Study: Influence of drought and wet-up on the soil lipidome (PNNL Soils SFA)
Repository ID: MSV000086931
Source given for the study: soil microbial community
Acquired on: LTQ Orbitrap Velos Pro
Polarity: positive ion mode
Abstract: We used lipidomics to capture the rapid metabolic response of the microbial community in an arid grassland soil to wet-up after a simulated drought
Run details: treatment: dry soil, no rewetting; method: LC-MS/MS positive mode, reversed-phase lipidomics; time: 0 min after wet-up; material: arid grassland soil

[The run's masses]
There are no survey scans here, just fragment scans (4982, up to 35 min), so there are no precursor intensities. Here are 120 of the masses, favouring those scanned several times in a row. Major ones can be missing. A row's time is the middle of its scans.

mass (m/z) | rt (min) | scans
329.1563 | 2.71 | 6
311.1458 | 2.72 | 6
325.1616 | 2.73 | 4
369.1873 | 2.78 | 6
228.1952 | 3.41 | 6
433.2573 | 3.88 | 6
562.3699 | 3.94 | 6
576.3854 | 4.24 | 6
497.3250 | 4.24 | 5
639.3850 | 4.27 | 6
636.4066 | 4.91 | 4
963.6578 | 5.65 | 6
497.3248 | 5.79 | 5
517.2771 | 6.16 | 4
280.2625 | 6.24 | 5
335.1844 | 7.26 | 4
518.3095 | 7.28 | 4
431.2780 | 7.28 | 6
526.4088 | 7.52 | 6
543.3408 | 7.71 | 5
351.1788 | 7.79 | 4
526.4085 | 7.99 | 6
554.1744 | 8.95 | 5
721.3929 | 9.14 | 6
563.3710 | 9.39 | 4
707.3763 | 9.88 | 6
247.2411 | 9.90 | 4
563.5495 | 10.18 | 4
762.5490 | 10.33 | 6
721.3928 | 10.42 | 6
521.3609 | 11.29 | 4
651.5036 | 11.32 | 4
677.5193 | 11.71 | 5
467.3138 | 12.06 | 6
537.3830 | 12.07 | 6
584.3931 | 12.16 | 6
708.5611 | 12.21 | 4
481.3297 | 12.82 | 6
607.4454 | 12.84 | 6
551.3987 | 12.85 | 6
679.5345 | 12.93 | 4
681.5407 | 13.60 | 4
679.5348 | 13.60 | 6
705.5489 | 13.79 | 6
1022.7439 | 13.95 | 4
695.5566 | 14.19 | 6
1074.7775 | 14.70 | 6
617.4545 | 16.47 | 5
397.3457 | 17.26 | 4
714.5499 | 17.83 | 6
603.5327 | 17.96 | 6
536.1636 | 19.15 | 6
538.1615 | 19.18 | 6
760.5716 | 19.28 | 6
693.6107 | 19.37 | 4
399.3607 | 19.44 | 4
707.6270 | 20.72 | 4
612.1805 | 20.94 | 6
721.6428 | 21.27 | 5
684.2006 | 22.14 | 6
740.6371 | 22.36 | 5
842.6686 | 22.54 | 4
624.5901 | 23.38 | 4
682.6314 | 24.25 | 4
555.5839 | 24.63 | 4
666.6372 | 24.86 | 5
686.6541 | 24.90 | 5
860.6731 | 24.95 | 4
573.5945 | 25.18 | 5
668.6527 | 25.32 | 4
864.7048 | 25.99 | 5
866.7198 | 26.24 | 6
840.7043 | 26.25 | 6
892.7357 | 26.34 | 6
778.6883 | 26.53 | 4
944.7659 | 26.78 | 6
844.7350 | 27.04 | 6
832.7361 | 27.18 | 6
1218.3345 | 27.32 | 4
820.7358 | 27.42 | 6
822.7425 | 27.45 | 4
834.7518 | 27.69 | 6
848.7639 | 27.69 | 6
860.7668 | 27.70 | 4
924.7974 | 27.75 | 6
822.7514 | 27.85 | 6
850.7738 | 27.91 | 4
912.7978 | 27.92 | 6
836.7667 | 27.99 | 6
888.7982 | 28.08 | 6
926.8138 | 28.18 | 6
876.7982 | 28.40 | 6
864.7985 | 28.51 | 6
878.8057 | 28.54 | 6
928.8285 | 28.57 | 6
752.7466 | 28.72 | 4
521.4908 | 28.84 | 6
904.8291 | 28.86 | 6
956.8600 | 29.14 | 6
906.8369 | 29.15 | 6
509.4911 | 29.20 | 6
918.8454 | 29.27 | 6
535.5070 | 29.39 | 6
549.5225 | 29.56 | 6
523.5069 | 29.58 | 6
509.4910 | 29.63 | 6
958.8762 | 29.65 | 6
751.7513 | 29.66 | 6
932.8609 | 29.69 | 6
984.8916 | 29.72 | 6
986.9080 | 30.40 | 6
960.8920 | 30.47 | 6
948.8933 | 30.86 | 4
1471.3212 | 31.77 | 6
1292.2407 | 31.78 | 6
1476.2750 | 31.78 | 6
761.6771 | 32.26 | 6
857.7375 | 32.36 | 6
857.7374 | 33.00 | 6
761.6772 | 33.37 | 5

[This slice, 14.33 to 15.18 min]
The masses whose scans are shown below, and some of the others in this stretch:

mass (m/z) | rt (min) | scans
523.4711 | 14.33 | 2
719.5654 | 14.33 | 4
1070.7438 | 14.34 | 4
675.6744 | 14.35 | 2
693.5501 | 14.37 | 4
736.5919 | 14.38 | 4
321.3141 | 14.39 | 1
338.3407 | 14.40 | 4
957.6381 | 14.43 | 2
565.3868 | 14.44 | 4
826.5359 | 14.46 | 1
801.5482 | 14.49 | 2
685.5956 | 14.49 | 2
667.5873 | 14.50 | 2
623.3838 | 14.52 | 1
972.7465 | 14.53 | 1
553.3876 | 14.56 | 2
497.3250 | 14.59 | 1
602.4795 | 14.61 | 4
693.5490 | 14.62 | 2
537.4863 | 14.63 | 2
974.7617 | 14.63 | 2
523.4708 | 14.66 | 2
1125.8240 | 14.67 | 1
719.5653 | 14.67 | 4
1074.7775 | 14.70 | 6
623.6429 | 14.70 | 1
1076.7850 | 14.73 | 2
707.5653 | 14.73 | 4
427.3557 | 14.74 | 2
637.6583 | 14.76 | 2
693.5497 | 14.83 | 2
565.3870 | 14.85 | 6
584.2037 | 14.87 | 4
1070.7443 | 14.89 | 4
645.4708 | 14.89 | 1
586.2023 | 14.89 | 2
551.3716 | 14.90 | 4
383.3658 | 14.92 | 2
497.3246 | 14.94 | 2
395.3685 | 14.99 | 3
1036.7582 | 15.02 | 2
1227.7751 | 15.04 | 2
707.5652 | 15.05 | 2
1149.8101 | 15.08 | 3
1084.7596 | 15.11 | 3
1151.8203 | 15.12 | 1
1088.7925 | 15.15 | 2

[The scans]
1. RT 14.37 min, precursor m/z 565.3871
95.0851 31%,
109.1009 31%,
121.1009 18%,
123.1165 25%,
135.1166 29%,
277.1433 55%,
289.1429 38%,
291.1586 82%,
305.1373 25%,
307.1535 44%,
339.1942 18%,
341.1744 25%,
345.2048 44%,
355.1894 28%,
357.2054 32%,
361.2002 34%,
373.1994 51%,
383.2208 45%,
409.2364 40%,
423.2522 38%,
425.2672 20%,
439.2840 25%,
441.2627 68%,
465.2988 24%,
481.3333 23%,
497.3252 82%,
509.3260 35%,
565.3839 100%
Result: Ion C36H53O5+, likely [M+H]+ of C36H52O5; structure open. Confidence 0.83.
Annotated peaks: 95.0851 = C7H11+; 109.1009 = C8H13+; 121.1009 = C9H13+; 123.1165 = C9H15+; 135.1166 = C10H15+; 277.1433 = C16H21O4+; 289.1429 = C17H21O4+; 291.1586 = C17H23O4+; 305.1373 = C17H21O5+; 307.1535 = C17H23O5+; 339.1942 = C22H27O3+; 341.1744 = C21H25O4+; 345.2048 = C21H29O4+; 355.1894 = C22H27O4+; 357.2054 = C22H29O4+; 361.2002 = C21H29O5+; 373.1994 = C22H29O5+; 383.2208 = C24H31O4+; 409.2364 = C26H33O4+; 423.2522 = C27H35O4+; 425.2672 = C27H37O4+; 439.2840 = C28H39O4+; 441.2627 = C27H37O5+; 465.2988 = C30H41O4+; 497.3252 = C31H45O5+ loss of C5H8; 509.3260 = C32H45O5+ loss of C4H8; 565.3839 = precursor

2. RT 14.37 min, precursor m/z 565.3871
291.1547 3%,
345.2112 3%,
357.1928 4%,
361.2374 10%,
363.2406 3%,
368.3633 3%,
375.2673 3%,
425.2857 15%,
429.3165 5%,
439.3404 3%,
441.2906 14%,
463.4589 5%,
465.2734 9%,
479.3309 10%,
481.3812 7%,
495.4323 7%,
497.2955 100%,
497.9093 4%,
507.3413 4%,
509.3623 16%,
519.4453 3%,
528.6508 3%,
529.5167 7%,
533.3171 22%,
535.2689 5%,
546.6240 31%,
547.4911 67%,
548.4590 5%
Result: Ion formula C36H53O5+; adduct and structure open. A better scan would help confirm this. Some main peaks are unassigned, so the spectrum may be mixed.

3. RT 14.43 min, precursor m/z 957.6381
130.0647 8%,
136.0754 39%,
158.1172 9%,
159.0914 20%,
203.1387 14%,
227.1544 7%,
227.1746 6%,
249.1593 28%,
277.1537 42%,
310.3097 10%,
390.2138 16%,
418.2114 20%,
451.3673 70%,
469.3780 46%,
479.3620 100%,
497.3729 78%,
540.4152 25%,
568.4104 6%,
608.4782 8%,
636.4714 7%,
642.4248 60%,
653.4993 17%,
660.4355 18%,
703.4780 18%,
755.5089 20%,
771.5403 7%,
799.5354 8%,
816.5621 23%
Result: By mass alone: 159.0914 C10H11N2+, 158.1172 C8H16NO2+, 136.0754 C8H10NO+, 130.0647 C9H8N+.

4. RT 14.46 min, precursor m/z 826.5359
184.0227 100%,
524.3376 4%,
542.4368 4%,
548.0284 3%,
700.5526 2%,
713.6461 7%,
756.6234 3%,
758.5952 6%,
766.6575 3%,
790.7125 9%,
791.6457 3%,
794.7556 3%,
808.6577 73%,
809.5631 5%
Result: Probably PC 40:10, C48H76NO8P, as [M+H]+. Confidence 0.74.
Annotated peaks: 184.0227 = C7H6NO5+

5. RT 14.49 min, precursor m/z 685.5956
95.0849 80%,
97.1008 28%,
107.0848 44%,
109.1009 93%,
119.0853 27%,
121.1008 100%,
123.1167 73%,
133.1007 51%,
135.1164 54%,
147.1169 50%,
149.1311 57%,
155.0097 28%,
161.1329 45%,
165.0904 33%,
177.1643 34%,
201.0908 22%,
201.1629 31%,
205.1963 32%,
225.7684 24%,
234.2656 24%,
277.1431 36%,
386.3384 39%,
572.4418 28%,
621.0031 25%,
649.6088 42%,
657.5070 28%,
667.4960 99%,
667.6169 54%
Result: By mass alone: 147.1169 C11H15+, 135.1164 C10H15+, 133.1007 C10H13+, 123.1167 C9H15+, 121.1008 C9H13+, 119.0853 C9H11+, 109.1009 C8H13+, 107.0848 C8H11+, 97.1008 C7H13+, 95.0849 C7H11+.

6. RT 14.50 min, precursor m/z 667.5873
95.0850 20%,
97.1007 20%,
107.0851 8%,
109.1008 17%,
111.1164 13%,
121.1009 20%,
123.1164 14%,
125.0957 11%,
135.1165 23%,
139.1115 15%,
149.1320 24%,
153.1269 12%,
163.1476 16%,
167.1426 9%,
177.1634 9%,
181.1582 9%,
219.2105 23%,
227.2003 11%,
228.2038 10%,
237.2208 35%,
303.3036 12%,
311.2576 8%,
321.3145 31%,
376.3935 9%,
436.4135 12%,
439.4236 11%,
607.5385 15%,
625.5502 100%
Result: By mass alone: 167.1426 C11H19O+, 163.1476 C12H19+, 153.1269 C10H17O+, 149.1320 C11H17+, 139.1115 C9H15O+, 135.1165 C10H15+, 125.0957 C8H13O+, 123.1164 C9H15+, 121.1009 C9H13+, 111.1164 C8H15+, 109.1008 C8H13+, 107.0851 C8H11+, 97.1007 C7H13+, 95.0850 C7H11+.

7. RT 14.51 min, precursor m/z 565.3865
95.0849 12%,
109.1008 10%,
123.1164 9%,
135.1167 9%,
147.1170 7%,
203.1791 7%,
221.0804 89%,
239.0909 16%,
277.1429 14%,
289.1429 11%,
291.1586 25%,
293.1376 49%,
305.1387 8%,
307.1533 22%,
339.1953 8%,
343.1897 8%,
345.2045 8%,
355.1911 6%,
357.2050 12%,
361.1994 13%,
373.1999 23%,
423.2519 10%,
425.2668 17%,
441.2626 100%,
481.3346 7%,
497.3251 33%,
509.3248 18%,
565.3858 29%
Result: Ion C36H53O5+, likely [M+H]+ of C36H52O5; structure open. Confidence 0.79.
Candidates for C36H52O5 [M+H]+, with the chance of each: 0.14 CCC(C)C(=O)C12C(=O)C3=C(OC(C)(C)C4OC34)C(CC=C(C)C)(CC(CC=C(C)C)C1(C)CCC=C(C)C)C2=O (in silico); 0.86 none of these
Annotated peaks: 95.0849 = C7H11+; 109.1008 = C8H13+; 123.1164 = C9H15+; 135.1167 = C10H15+; 147.1170 = C11H15+; 203.1791 = C15H23+; 221.0804 = C12H13O4+; 239.0909 = C12H15O5+; 277.1429 = C16H21O4+; 289.1429 = C17H21O4+; 291.1586 = C17H23O4+; 293.1376 = C16H21O5+; 307.1533 = C17H23O5+; 339.1953 = C22H27O3+; 343.1897 = C21H27O4+; 345.2045 = C21H29O4+; 357.2050 = C22H29O4+; 361.1994 = C21H29O5+; 373.1999 = C22H29O5+; 423.2519 = C27H35O4+; 425.2668 = C27H37O4+; 441.2626 = C27H37O5+; 497.3251 = C31H45O5+ loss of C5H8; 509.3248 = C32H45O5+ loss of C4H8; 565.3858 = precursor

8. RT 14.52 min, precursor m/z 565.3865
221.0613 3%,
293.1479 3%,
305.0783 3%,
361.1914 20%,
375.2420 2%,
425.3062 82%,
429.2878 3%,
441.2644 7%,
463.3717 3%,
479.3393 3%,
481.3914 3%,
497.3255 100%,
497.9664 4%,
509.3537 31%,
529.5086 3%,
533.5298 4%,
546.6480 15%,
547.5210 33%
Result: Tentative composition C36H53O5+. A better scan would help confirm this.

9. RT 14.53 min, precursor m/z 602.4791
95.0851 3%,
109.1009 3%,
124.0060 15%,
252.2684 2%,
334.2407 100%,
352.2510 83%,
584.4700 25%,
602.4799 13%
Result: Tentative composition C34H68NO5S+. A better scan would help confirm this. Confidence 0.69.
Annotated peaks: 124.0060 = C2H6NO3S+; 334.2407 = C17H36NO3S+; 352.2510 = C17H38NO4S+; 584.4700 = C34H66NO4S+ loss of H2O; 602.4799 = precursor

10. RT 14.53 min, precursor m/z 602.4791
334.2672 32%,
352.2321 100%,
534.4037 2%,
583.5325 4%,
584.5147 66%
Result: Tentative composition C34H68NO5S+. A better scan would help confirm this. Some main peaks are unassigned, so the spectrum may be mixed.

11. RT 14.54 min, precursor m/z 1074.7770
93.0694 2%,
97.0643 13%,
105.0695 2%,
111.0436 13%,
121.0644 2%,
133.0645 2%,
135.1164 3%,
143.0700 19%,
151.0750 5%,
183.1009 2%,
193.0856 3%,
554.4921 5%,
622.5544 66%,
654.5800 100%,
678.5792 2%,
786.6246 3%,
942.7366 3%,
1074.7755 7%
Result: By mass alone: 151.0750 C9H11O2+, 143.0700 C7H11O3+, 111.0436 C6H7O2+, 97.0643 C6H9O+.

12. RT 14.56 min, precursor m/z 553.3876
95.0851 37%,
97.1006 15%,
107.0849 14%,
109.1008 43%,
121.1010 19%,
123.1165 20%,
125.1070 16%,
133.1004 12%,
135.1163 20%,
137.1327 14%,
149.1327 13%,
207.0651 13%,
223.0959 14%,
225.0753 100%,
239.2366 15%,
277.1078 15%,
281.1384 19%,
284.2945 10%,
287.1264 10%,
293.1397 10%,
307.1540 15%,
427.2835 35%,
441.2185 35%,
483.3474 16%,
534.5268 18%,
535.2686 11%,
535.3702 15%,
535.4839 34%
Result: Ion C35H53O5+, likely [M+H]+ of C35H52O5; structure open. Confidence 0.76.
Annotated peaks: 95.0851 = C7H11+; 97.1006 = C7H13+; 107.0849 = C8H11+; 109.1008 = C8H13+; 121.1010 = C9H13+; 123.1165 = C9H15+; 133.1004 = C10H13+; 135.1163 = C10H15+; 137.1327 = C10H17+; 149.1327 = C11H17+; 207.0651 = C11H11O4+; 223.0959 = C12H15O4+; 225.0753 = C11H13O5+; 239.2366 = C16H31O+; 281.1384 = C15H21O5+; 287.1264 = C17H19O4+; 307.1540 = C17H23O5+; 427.2835 = C27H39O4+; 483.3474 = C31H47O4+ loss of C4H6O

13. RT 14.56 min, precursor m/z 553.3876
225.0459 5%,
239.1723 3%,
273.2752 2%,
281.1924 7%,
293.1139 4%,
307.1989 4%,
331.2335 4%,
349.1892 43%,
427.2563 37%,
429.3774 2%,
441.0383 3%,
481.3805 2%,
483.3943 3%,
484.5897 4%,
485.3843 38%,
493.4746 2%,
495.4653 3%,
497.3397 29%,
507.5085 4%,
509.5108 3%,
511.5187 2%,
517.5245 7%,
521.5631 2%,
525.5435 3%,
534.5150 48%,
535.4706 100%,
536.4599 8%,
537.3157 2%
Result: Tentative composition C35H53O5+. A better scan would help confirm this. Some main peaks are unassigned, so the spectrum may be mixed.

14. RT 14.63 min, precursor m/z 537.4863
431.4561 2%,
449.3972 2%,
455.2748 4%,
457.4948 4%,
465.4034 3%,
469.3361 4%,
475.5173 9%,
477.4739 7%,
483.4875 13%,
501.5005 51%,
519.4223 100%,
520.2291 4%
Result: Ion formula C34H65O4+; adduct and structure open. A better scan would help confirm this. Some main peaks are unassigned, so the spectrum may be mixed.

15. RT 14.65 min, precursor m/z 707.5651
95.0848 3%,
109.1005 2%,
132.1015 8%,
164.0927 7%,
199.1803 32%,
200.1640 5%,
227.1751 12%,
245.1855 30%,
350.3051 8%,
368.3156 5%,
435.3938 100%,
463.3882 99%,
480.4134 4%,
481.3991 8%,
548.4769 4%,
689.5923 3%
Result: Tentative formulas, best first: C40H75N4O6+, score 0.12. By mass alone: 164.0927 C7H10N5+, 132.1015 C6H14NO2+.

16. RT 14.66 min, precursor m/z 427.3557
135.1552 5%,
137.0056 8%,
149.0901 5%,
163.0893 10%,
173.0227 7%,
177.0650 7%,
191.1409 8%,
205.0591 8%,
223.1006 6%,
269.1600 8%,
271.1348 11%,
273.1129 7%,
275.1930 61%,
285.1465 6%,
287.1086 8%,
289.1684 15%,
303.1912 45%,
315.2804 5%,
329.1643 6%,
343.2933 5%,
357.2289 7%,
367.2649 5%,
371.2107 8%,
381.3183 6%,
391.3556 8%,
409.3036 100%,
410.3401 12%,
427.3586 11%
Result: Ion formula C29H47O2+; adduct and structure open. A better scan would help confirm this. Some main peaks are unassigned, so the spectrum may be mixed.

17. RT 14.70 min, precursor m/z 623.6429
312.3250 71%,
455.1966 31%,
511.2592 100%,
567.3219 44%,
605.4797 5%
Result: Tentative composition C40H83N2O2+. A better scan would help confirm this. Some main peaks are unassigned, so the spectrum may be mixed.

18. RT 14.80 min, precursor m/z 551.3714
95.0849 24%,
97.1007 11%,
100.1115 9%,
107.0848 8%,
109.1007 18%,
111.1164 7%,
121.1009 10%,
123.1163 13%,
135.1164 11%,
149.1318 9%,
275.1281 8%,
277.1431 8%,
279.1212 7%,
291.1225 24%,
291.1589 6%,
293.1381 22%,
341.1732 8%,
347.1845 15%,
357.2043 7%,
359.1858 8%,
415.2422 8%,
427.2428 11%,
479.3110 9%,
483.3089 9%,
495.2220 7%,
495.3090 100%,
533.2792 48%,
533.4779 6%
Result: Neutral losses: C4H8 to 495.3090. By mass alone: 149.1318 C11H17+, 135.1164 C10H15+, 123.1163 C9H15+, 121.1009 C9H13+, 111.1164 C8H15+, 109.1007 C8H13+, 107.0848 C8H11+, 100.1115 C6H14N+, 97.1007 C7H13+, 95.0849 C7H11+.

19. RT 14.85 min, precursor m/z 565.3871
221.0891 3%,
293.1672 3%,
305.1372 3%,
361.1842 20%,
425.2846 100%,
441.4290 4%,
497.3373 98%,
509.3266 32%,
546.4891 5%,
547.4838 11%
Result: Tentative composition C36H53O5+. A better scan would help confirm this. Some main peaks are unassigned, so the spectrum may be mixed.

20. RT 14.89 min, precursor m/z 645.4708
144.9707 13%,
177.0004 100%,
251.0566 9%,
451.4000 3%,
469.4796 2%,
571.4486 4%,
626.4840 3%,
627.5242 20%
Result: Tentative composition C39H65O7+. A better scan would help confirm this. Some main peaks are unassigned, so the spectrum may be mixed.

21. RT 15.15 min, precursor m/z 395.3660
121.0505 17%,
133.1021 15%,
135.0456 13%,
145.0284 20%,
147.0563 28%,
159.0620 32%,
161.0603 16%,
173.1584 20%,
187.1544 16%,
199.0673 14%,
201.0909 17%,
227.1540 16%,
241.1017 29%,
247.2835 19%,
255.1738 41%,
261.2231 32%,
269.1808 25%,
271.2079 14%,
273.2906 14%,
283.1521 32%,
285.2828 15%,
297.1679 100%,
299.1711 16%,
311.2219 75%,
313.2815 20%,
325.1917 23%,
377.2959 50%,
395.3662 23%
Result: Tentative composition C29H47+. A better scan would help confirm this. Some main peaks are unassigned, so the spectrum may be mixed.

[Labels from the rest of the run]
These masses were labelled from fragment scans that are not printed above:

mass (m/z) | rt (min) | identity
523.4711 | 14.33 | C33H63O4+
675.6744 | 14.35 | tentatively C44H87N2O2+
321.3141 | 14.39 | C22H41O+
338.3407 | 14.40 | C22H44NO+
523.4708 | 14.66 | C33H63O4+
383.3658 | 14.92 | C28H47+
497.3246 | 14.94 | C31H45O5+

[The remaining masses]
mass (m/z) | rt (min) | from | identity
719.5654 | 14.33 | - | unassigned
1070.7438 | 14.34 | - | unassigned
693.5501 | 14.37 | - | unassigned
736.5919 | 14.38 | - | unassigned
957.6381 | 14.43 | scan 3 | unassigned
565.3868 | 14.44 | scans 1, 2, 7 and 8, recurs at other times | probably C36H52O5 [M+H]+ (perhaps background, or a peak's tail)
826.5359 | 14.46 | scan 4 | likely PC 40:10, C48H76NO8P [M+H]+
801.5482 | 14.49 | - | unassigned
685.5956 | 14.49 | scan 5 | unassigned
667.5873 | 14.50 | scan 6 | unassigned
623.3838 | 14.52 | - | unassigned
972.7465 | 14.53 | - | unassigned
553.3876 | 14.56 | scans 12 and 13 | probably C35H52O5 [M+H]+
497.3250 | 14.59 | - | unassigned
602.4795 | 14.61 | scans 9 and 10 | tentatively C34H68NO5S+
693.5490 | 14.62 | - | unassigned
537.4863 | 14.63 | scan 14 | probably C34H65O4+ (the spectrum may be mixed)
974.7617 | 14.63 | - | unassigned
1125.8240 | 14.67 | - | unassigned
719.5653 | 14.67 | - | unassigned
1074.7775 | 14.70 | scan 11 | unassigned
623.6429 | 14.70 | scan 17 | tentatively C40H83N2O2+ (the spectrum may be mixed)
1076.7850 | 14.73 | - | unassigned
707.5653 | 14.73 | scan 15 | unassigned
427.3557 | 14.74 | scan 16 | probably C29H47O2+ (the spectrum may be mixed)
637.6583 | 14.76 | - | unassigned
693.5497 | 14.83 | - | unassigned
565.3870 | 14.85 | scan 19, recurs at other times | tentatively C36H53O5+ (the spectrum may be mixed) (perhaps background, or a peak's tail)
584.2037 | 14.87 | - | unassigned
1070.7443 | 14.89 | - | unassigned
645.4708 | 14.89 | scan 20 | tentatively C39H65O7+ (the spectrum may be mixed)
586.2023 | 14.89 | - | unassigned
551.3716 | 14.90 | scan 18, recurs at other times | unassigned (perhaps background, or a peak's tail)
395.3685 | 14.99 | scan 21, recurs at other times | tentatively C29H47+ (the spectrum may be mixed) (perhaps background, or a peak's tail)
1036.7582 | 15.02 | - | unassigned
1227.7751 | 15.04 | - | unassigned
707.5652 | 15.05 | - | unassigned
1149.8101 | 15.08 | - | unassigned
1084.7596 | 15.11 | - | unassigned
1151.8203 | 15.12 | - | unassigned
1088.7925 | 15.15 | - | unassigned